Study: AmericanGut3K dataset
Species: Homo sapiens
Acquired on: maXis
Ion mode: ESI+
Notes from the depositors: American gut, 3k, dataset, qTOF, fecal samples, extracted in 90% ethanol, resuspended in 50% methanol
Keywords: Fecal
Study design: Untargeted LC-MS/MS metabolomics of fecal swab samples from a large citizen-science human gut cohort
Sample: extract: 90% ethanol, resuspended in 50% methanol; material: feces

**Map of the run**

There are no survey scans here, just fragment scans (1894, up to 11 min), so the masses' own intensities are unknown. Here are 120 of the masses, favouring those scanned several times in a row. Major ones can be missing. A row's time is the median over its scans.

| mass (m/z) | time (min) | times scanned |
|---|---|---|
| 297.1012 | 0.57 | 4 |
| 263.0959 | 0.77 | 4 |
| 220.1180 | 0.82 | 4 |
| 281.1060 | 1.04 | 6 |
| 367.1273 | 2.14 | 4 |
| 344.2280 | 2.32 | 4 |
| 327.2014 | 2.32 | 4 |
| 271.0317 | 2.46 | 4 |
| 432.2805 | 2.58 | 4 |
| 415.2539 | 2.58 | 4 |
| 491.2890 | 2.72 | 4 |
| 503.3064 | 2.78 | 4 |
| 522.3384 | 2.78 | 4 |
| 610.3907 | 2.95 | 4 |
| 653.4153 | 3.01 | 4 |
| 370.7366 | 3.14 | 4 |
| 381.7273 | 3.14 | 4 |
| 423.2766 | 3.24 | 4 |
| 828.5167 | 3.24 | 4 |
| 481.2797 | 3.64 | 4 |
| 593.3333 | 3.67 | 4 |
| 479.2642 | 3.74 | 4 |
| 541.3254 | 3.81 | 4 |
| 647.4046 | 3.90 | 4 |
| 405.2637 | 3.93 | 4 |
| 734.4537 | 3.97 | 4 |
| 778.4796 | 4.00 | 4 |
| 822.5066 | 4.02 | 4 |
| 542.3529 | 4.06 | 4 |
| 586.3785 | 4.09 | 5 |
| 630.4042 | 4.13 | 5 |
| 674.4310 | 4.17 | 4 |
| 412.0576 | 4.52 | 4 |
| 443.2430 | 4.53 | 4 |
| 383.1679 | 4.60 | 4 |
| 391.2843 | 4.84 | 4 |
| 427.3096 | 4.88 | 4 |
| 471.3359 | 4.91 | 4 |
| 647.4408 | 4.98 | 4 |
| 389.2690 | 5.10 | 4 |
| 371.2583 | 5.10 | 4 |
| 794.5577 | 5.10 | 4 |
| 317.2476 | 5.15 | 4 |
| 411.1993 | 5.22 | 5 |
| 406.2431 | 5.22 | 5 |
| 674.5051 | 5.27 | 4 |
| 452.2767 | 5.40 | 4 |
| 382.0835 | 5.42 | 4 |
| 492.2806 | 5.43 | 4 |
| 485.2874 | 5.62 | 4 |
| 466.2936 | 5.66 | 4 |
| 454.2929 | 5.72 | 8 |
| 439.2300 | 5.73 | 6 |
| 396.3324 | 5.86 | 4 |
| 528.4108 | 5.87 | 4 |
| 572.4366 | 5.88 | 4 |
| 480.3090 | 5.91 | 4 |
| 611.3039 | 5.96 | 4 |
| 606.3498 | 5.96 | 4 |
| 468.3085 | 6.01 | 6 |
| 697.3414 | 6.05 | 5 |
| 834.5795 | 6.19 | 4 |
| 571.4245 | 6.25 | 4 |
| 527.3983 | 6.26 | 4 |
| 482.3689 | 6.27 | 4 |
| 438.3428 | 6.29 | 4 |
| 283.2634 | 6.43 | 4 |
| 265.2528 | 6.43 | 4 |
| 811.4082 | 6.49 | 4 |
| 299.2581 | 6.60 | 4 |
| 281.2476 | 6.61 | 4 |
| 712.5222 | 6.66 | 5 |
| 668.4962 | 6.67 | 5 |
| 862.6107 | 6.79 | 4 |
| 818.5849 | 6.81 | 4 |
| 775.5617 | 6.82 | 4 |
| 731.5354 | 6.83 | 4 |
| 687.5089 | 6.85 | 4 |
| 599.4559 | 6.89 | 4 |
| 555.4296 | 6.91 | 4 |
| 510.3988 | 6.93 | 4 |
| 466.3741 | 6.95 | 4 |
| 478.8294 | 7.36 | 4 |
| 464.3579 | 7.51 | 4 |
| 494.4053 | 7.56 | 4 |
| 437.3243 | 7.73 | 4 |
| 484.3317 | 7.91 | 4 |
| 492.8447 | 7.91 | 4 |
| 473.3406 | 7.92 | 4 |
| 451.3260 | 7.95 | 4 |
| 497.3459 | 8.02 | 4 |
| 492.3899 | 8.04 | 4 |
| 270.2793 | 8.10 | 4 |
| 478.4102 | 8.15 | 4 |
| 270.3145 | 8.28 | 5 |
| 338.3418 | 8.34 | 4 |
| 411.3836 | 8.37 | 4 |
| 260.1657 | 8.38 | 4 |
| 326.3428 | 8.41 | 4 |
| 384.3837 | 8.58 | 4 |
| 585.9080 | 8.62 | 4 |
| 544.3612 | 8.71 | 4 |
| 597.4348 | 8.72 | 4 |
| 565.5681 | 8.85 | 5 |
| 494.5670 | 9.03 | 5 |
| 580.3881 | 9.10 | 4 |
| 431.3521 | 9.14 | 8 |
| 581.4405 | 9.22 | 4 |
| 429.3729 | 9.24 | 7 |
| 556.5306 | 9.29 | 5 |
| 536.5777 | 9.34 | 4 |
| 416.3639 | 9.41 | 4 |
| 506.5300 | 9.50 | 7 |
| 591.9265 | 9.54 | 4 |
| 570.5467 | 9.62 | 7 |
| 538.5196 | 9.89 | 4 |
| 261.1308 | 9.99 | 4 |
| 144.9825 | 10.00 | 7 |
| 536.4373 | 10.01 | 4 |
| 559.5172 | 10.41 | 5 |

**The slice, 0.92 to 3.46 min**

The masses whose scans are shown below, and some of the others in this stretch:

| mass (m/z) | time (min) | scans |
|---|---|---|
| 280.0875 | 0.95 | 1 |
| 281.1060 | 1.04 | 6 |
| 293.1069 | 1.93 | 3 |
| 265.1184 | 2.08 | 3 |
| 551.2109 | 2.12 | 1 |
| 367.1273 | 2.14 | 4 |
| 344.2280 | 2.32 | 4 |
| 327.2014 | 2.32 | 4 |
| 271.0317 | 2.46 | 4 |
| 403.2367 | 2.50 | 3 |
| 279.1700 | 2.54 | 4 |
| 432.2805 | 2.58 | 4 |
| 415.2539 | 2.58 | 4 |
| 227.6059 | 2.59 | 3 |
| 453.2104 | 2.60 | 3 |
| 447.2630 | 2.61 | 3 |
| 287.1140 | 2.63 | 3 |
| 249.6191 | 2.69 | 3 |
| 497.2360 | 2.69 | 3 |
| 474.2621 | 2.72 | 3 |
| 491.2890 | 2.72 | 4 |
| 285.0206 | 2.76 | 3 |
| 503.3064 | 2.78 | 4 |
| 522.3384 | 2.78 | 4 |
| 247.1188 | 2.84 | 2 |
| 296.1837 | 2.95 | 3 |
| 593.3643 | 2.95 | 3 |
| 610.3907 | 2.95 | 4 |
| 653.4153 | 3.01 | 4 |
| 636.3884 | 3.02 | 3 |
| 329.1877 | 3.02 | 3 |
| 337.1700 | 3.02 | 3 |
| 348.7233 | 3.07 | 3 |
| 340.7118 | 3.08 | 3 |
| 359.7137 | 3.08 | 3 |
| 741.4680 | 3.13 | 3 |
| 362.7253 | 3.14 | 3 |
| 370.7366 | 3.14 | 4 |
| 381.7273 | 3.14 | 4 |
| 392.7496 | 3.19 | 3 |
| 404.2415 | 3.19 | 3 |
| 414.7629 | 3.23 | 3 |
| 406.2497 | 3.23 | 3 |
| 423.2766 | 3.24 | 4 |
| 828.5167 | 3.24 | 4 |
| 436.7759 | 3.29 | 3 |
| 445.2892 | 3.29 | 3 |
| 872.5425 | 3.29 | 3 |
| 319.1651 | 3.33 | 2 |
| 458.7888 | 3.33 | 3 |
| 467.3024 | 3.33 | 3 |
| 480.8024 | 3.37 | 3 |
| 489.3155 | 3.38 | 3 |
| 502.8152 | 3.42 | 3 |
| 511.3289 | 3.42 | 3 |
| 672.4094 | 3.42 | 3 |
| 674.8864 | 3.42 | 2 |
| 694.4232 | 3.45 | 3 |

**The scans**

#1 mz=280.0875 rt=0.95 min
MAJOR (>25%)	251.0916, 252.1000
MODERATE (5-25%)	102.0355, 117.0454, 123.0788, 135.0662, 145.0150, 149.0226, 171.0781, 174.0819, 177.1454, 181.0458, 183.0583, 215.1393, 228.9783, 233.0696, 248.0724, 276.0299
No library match. No formula scored well.

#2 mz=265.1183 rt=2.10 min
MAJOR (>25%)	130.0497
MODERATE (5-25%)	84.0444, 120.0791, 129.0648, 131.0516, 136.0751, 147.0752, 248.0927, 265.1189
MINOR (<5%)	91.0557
[M+H]+ of Phenylacetylglutamine (C13H16N2O4); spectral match. c1ccccc1CC(O)=NC(CCC(=N)O)C(=O)O.
Peaks: 84.0444 C4H6NO+; 129.0648 C5H9N2O2+; 130.0497 C5H8NO3+ (*C(CCC(=N)O)C(=O)O); 136.0751 C8H10NO+ (*N=C(O)Cc1ccccc1); 147.0752 C5H11N2O3+; 248.0927 C13H14NO4+ (loss of NH3); 265.1189 C13H17N2O4+ precursor

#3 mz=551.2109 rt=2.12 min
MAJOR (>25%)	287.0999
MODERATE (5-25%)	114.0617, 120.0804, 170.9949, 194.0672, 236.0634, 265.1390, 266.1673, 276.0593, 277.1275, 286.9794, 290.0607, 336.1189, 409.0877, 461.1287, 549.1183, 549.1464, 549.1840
Comes out with scan 2, and together they fit one molecule, C13H16N2O4, as [M+H]+ there and [2M+Na]+ here. [2M+Na]+ of C13H16N2O4, probably Phenylacetylglutamine, NC(=O)CCC(NC(=O)Cc1ccccc1)C(=O)O. This ion alone may not settle the call. (p = 0.88).
Peaks: 120.0804 C8H10N+; 236.0634 C8H11N3NaO4+; 287.0999 C13H16N2NaO4+; 409.0877 C20H18NaO8+; 461.1287 C23H22N2NaO7+ (loss of C3H10N2O)

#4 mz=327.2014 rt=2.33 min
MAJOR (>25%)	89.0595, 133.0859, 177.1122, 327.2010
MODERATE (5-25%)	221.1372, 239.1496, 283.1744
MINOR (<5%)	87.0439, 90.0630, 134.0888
Ion formula C14H31O8+; adduct and structure open. (p = 1.00). Likely class: Organooxygen compounds.
Peaks: 87.0439 C4H7O2+; 89.0595 C4H9O2+; 177.1122 C8H17O4+; 221.1372 C10H21O5+; 239.1496 C10H23O6+ (loss of C4H8O2); 283.1744 C12H27O7+ (loss of C2H4O); 327.2010 C14H31O8+ precursor

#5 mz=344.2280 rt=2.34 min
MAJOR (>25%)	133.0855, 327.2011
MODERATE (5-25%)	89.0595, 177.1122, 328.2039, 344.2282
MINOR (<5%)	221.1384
C14H30O8, seen as [M+NH4]+; assigned to heptaethylene glycol, OCCOCCOCCOCCOCCOCCOCCO. (p = 0.97). Likely class: Organooxygen compounds.
Peaks: 89.0595 C4H9O2+ (*CCOCCO); 177.1122 C8H17O4+ (*CCOCCOCCOCCO); 327.2011 C14H31O8+ (loss of NH3); 344.2282 C14H34NO8+ precursor
Candidates for C14H30O8 [M+NH4]+, with the chance of each: heptaethylene glycol, OCCOCCOCCOCCOCCOCCOCCO, p=97%; not listed, p=3%

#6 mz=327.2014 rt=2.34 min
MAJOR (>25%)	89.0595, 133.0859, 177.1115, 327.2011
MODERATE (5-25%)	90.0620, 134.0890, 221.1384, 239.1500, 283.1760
Elutes with scan 5, and together they fit one molecule, C14H30O8, as [M+NH4]+ there and [M+H]+ here. The ion is then C14H31O8+.
Peaks: 89.0595 C4H9O2+; 177.1115 C8H17O4+; 221.1384 C10H21O5+; 283.1760 C12H27O7+ (loss of C2H4O); 327.2011 C14H31O8+ precursor

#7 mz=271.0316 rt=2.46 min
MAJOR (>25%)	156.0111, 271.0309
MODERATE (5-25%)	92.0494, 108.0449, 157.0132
C9H10N4O2S2, seen as [M+H]+; assigned to sulfamethizole, Cc1nnc(NS(=O)(=O)c2ccc(N)cc2)s1. (p = 0.94). Likely class: Benzene and substituted derivatives.
Peaks: 92.0494 C6H6N+ (*c1ccc(N)cc1); 108.0449 C6H6NO+; 156.0111 C6H6NO2S+ (*S(=O)(=O)c1ccc(N)cc1); 271.0309 C9H11N4O2S2+ precursor
Candidates for C9H10N4O2S2 [M+H]+, with the chance of each: sulfamethizole, Cc1nnc(NS(=O)(=O)c2ccc(N)cc2)s1, p=94%; not listed, p=6%

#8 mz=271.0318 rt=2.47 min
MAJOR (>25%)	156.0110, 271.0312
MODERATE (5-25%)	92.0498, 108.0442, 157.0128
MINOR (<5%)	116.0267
sulfamethizole, C9H10N4O2S2, [M+H]+, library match (level 2). SMILES Cc1nnc(NS(=O)(=O)c2ccc(N)cc2)s1.
Peaks: 92.0498 C6H6N+ (*c1ccc(N)cc1); 108.0442 C6H6NO+; 116.0267 C3H6N3S+; 156.0110 C6H6NO2S+ (*S(=O)(=O)c1ccc(N)cc1); 271.0312 C9H11N4O2S2+ precursor

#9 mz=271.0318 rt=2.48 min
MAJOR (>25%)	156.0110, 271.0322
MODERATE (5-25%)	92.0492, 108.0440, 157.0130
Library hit: sulfamethizole; C9H10N4O2S2; [M+H]+; N(c1nnc(C)s1)S(=O)(=O)c1ccc(N)cc1.
Peaks: 92.0492 C6H6N+ (*c1ccc(N)cc1); 108.0440 C6H6NO+; 156.0110 C6H6NO2S+ (*S(=O)(=O)c1ccc(N)cc1); 271.0322 C9H11N4O2S2+ precursor

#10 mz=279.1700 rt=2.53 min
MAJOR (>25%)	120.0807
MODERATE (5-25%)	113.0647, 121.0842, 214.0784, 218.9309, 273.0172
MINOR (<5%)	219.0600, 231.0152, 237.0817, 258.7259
Likely formula C15H22N2O3 ([M+H]+, ion C15H23N2O3+). (p = 0.99). Likely class: Carboxylic acids and derivatives.
Peaks: 120.0807 C8H10N+
Candidates for C15H22N2O3 [M+H]+, with the chance of each: H-Phe-Leu-OH, CC(C)CC(NC(=O)C(N)Cc1ccccc1)C(=O)O, p=10%; Phenylalanylisoleucine, CCC(C)C(NC(=O)C(N)Cc1ccccc1)C(=O)O, p=4%; not listed, p=86%

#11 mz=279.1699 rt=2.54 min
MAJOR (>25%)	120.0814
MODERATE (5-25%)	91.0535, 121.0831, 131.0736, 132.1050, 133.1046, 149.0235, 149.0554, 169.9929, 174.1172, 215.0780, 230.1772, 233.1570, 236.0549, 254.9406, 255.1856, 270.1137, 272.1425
Likely formula C15H22N2O3 ([M+H]+, ion C15H23N2O3+). (p = 0.98).
Peaks: 91.0535 C7H7+; 120.0814 C8H10N+; 149.0235 C8H5O3+

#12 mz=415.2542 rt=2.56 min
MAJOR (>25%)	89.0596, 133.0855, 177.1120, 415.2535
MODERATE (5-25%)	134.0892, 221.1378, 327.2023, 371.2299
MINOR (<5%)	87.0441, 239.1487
Nonaethylene glycol, C18H38O10, [M+H]+, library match (level 2). SMILES C(COCCOCCOCCOCCOCCOCCO)OCCOCCO Stereochemistry is not determined.
Peaks: 87.0441 C4H7O2+; 89.0596 C4H9O2+ (*CCOCCO); 177.1120 C8H17O4+ (*CCOCCOCCOCCO); 221.1378 C10H21O5+ (*CCOCCOCCOCCOCCO); 239.1487 C10H23O6+ (*OCCOCCOCCOCCOCCO); 327.2023 C14H31O8+ (*OCCOCCOCCOCCOCCOCCOCCO); 415.2535 C18H39O10+ precursor

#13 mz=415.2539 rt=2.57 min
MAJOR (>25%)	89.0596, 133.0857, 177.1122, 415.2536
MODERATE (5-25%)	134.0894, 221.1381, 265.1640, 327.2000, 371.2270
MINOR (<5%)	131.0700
Neutral formula C18H38O10 ([M+H]+); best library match Nonaethylene glycol, SMILES OCCOCCOCCOCCOCCOCCOCCOCCOCCO.
Peaks: 89.0596 C4H9O2+ (*CCOCCO); 131.0700 C6H11O3+; 177.1122 C8H17O4+ (*CCOCCOCCOCCO); 221.1381 C10H21O5+ (*CCOCCOCCOCCOCCO); 265.1640 C12H25O6+ (*CCOCCOCCOCCOCCOCCO); 327.2000 C14H31O8+ (*OCCOCCOCCOCCOCCOCCOCCO); 371.2270 C16H35O9+ (loss of C2H4O); 415.2536 C18H39O10+ precursor

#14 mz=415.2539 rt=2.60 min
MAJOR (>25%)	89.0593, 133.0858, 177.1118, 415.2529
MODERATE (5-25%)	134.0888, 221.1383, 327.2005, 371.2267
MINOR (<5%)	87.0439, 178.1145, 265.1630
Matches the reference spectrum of Nonaethylene glycol. Formula C18H38O10, ion [M+H]+, structure OCCOCCOCCOCCOCCOCCOCCOCCOCCO.
Peaks: 87.0439 C4H7O2+; 89.0593 C4H9O2+ (*CCOCCO); 177.1118 C8H17O4+ (*CCOCCOCCOCCO); 221.1383 C10H21O5+ (*CCOCCOCCOCCOCCO); 265.1630 C12H25O6+ (*CCOCCOCCOCCOCCOCCO); 327.2005 C14H31O8+ (*OCCOCCOCCOCCOCCOCCOCCO); 371.2267 C16H35O9+ (loss of C2H4O); 415.2529 C18H39O10+ precursor

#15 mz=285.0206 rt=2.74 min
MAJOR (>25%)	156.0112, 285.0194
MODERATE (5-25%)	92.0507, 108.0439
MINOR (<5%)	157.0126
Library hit: Sulfachloropyridazine; C10H9ClN4O2S; [M+H]+; Nc1ccc(S(=O)(=O)Nc2ccc(Cl)nn2)cc1. The spectrum does not separate it from Sulfaclozine (Nc1ccc(S(=O)(=O)Nc2cncc(Cl)n2)cc1).
Peaks: 108.0439 C6H6NO+; 156.0112 C6H6NO2S+; 285.0194 C10H10ClN4O2S+ precursor

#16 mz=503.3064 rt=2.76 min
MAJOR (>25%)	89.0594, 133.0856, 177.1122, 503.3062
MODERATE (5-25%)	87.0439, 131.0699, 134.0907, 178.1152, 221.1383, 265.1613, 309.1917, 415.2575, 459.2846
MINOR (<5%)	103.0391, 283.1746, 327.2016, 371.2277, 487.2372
[M+H]+ of undecaethylene glycol (C22H46O12); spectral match. OCCOCCOCCOCCOCCOCCOCCOCCOCCOCCOCCO.
Peaks: 87.0439 C4H7O2+; 89.0594 C4H9O2+ (*CCOCCO); 131.0699 C6H11O3+; 177.1122 C8H17O4+ (*CCOCCOCCOCCO); 221.1383 C10H21O5+ (*CCOCCOCCOCCOCCO); 283.1746 C12H27O7+ (*OCCOCCOCCOCCOCCOCCO); 327.2016 C14H31O8+ (*OCCOCCOCCOCCOCCOCCOCCO); 503.3062 C22H47O12+ precursor

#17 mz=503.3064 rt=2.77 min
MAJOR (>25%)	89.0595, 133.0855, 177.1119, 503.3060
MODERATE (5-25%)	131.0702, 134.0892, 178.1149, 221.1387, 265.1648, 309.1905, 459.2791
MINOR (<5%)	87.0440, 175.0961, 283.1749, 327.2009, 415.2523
Neutral formula C22H46O12 ([M+H]+); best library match undecaethylene glycol, SMILES OCCOCCOCCOCCOCCOCCOCCOCCOCCOCCOCCO.
Peaks: 87.0440 C4H7O2+; 89.0595 C4H9O2+ (*CCOCCO); 131.0702 C6H11O3+; 175.0961 C8H15O4+; 177.1119 C8H17O4+ (*CCOCCOCCOCCO); 221.1387 C10H21O5+ (*CCOCCOCCOCCOCCO); 265.1648 C12H25O6+ (*CCOCCOCCOCCOCCOCCO); 283.1749 C12H27O7+ (*OCCOCCOCCOCCOCCOCCO); 327.2009 C14H31O8+ (*OCCOCCOCCOCCOCCOCCOCCO); 503.3060 C22H47O12+ precursor

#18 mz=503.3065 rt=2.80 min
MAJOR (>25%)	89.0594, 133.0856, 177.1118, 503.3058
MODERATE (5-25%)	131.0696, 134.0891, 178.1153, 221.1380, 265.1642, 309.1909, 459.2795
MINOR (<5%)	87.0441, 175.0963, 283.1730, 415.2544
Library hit: undecaethylene glycol; C22H46O12; [M+H]+; C(COCCOCCOCCOCCO)OCCOCCOCCOCCOCCOCCO.
Peaks: 87.0441 C4H7O2+; 89.0594 C4H9O2+ (*CCOCCO); 131.0696 C6H11O3+; 175.0963 C8H15O4+; 177.1118 C8H17O4+ (*CCOCCOCCOCCO); 221.1380 C10H21O5+ (*CCOCCOCCOCCOCCO); 265.1642 C12H25O6+ (*CCOCCOCCOCCOCCOCCO); 283.1730 C12H27O7+ (*OCCOCCOCCOCCOCCOCCO); 503.3058 C22H47O12+ precursor

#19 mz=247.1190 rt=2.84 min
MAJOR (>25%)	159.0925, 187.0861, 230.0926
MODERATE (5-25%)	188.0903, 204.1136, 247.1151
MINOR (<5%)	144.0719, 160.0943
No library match. No formula scored well. Neutral losses: NH3 to 230.0926, HNCO to 204.1136.

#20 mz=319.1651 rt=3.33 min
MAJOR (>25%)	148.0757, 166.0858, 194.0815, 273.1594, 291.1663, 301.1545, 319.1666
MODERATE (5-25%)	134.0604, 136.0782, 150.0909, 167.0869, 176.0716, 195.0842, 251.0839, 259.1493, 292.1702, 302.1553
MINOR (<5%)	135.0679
Likely formula C17H22N2O4 ([M+H]+, ion C17H23N2O4+). (p = 0.94).
Peaks: 134.0604 C8H8NO+; 148.0757 C9H10NO+; 150.0909 C9H12NO+; 166.0858 C9H12NO2+; 194.0815 C10H12NO3+; 273.1594 C16H21N2O2+ (loss of CH2O2); 301.1545 C17H21N2O3+ (loss of H2O); 319.1666 C17H23N2O4+ precursor

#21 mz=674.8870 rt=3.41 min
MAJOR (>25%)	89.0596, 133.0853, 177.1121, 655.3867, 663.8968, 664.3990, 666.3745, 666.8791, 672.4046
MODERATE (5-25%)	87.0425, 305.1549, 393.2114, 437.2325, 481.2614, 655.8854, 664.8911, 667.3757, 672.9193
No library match. No formula scored well. By mass alone: 89.0596 C4H9O2+.

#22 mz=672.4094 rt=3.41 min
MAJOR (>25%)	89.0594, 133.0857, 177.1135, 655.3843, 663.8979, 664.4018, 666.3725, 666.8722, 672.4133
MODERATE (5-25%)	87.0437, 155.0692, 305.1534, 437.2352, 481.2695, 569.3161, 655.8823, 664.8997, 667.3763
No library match. No formula scored well. Neutral losses: NH3 to 655.3843. By mass alone: 89.0594 C4H9O2+, 87.0437 C4H7O2+.

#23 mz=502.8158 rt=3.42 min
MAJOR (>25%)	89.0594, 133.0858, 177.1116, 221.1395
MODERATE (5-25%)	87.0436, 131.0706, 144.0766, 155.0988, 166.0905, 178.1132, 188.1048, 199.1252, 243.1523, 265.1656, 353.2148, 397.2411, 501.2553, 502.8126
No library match. No formula scored well. By mass alone: 131.0706 C6H11O3+, 89.0594 C4H9O2+, 87.0436 C4H7O2+.

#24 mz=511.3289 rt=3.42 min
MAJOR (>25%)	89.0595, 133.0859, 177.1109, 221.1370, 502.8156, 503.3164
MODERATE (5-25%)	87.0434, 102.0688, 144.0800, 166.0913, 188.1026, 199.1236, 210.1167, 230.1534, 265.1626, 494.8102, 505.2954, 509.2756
Best ion formula, uncertain: C28H47O8+. A better scan would help confirm this. (p = 0.81).
Peaks: 87.0434 C4H7O2+; 265.1626 C12H25O6+

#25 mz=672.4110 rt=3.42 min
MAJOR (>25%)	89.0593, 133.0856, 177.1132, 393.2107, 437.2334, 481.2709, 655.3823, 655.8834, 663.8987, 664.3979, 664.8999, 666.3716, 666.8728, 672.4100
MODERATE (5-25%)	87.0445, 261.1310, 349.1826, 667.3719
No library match. No formula scored well. Neutral losses: NH3 to 655.3823. By mass alone: 89.0593 C4H9O2+, 87.0445 C4H7O2+.

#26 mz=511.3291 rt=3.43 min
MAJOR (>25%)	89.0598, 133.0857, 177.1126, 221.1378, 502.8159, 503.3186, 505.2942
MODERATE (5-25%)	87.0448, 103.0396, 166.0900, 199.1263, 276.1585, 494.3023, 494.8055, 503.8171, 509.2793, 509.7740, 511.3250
Best ion formula, uncertain: C28H47O8+. A better scan would help confirm this.

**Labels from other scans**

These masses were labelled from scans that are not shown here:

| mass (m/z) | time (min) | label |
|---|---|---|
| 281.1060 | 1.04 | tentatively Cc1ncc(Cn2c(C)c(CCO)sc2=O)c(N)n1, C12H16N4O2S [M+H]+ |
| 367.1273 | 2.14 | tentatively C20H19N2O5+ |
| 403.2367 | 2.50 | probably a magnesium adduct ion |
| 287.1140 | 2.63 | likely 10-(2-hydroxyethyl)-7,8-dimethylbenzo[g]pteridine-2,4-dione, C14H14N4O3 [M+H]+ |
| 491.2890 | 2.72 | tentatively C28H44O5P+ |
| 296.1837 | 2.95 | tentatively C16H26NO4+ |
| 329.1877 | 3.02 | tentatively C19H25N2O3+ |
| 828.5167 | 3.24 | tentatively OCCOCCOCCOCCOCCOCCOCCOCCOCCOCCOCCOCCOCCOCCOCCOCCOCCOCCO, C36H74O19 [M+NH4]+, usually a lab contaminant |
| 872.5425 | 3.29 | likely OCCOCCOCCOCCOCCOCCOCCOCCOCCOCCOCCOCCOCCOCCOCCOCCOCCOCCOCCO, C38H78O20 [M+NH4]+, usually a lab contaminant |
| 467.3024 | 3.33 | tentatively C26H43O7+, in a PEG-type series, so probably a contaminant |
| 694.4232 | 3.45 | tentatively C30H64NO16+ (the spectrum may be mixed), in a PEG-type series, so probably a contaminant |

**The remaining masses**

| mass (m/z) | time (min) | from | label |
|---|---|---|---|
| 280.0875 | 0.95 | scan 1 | unknown |
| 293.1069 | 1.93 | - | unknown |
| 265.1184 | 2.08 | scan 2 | putatively Phenylacetylglutamine, C13H16N2O4 [M+H]+ |
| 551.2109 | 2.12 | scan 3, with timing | probably [2M+Na]+ of the molecule that gives 265.1184 (putatively Phenylacetylglutamine) |
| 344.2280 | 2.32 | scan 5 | heptaethylene glycol, C14H30O8 [M+NH4]+, usually a lab contaminant |
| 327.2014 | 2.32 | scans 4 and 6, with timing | probably [M+H]+ of the molecule that gives 344.2280 (heptaethylene glycol), usually a lab contaminant |
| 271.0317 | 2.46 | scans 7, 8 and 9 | sulfamethizole, C9H10N4O2S2 [M+H]+, often an added standard |
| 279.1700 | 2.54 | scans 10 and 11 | probably C15H22N2O3 [M+H]+ |
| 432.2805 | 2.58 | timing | probably [M+NH4]+ of the molecule that gives 415.2539 (putatively Nonaethylene glycol), usually a lab contaminant |
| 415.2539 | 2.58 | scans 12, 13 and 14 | putatively Nonaethylene glycol, C18H38O10 [M+H]+, usually a lab contaminant |
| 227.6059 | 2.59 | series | probably a PEG-type polymer or detergent, in a series 44.026 Da apart in neutral mass |
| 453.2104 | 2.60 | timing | probably [M+K]+ of the molecule that gives 415.2539 (putatively Nonaethylene glycol), usually a lab contaminant |
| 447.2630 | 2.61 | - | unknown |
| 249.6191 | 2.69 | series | probably a PEG-type polymer or detergent, in a series 44.026 Da apart in neutral mass |
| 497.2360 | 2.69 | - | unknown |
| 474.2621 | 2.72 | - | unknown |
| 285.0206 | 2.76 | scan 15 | putatively Sulfachloropyridazine or an isomer, C10H9ClN4O2S [M+H]+, often an added standard |
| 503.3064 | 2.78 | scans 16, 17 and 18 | putatively undecaethylene glycol, C22H46O12 [M+H]+, usually a lab contaminant |
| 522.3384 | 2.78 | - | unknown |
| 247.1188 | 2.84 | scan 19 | unknown |
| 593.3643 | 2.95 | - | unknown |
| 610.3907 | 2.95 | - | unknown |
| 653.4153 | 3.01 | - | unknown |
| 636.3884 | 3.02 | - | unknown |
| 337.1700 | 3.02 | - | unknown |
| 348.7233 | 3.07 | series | probably a PEG-type polymer or detergent, in a series 44.026 Da apart in neutral mass |
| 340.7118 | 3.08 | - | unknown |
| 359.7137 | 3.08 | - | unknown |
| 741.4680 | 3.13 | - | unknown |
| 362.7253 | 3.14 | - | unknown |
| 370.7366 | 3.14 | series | probably a PEG-type polymer or detergent, in a series 44.026 Da apart in neutral mass |
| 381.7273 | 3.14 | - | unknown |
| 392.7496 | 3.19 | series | probably a PEG-type polymer or detergent, in a series 44.026 Da apart in neutral mass |
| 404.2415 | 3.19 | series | probably a PEG-type polymer or detergent, in a series 44.026 Da apart in neutral mass |
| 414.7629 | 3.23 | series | probably a PEG-type polymer or detergent, in a series 44.026 Da apart in neutral mass |
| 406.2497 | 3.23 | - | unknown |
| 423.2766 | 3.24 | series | probably a PEG-type polymer or detergent, in a series 44.026 Da apart in neutral mass |
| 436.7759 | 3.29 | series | probably a PEG-type polymer or detergent, in a series 44.026 Da apart in neutral mass |
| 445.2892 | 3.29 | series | probably a PEG-type polymer or detergent, in a series 44.026 Da apart in neutral mass |
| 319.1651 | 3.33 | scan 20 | probably C17H22N2O4 [M+H]+ |
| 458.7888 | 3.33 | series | probably a PEG-type polymer or detergent, in a series 44.026 Da apart in neutral mass |
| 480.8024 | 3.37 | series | probably a PEG-type polymer or detergent, in a series 44.026 Da apart in neutral mass |
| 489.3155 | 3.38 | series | probably a PEG-type polymer or detergent, in a series 44.026 Da apart in neutral mass |
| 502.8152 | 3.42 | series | probably a PEG-type polymer or detergent, in a series 44.026 Da apart in neutral mass |
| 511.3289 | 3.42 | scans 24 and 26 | tentatively C28H47O8+, in a PEG-type series, so probably a contaminant |
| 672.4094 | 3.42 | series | probably a PEG-type polymer or detergent, in a series 44.026 Da apart in neutral mass |
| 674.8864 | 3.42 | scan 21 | unknown |

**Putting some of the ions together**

- At 2.08 min, 2 masses probably come from one molecule, putatively Phenylacetylglutamine (C13H16N2O4): 265.1184 [M+H]+ and 551.2109 [2M+Na]+.
- At 2.32 min, 2 masses probably come from one molecule, heptaethylene glycol (C14H30O8), usually a lab contaminant: 344.2280 [M+NH4]+ and 327.2014 [M+H]+.
- At 2.58 min, 3 masses probably come from one molecule, putatively Nonaethylene glycol (C18H38O10), usually a lab contaminant: 415.2539 [M+H]+, 432.2805 [M+NH4]+ and 453.2104 [M+K]+.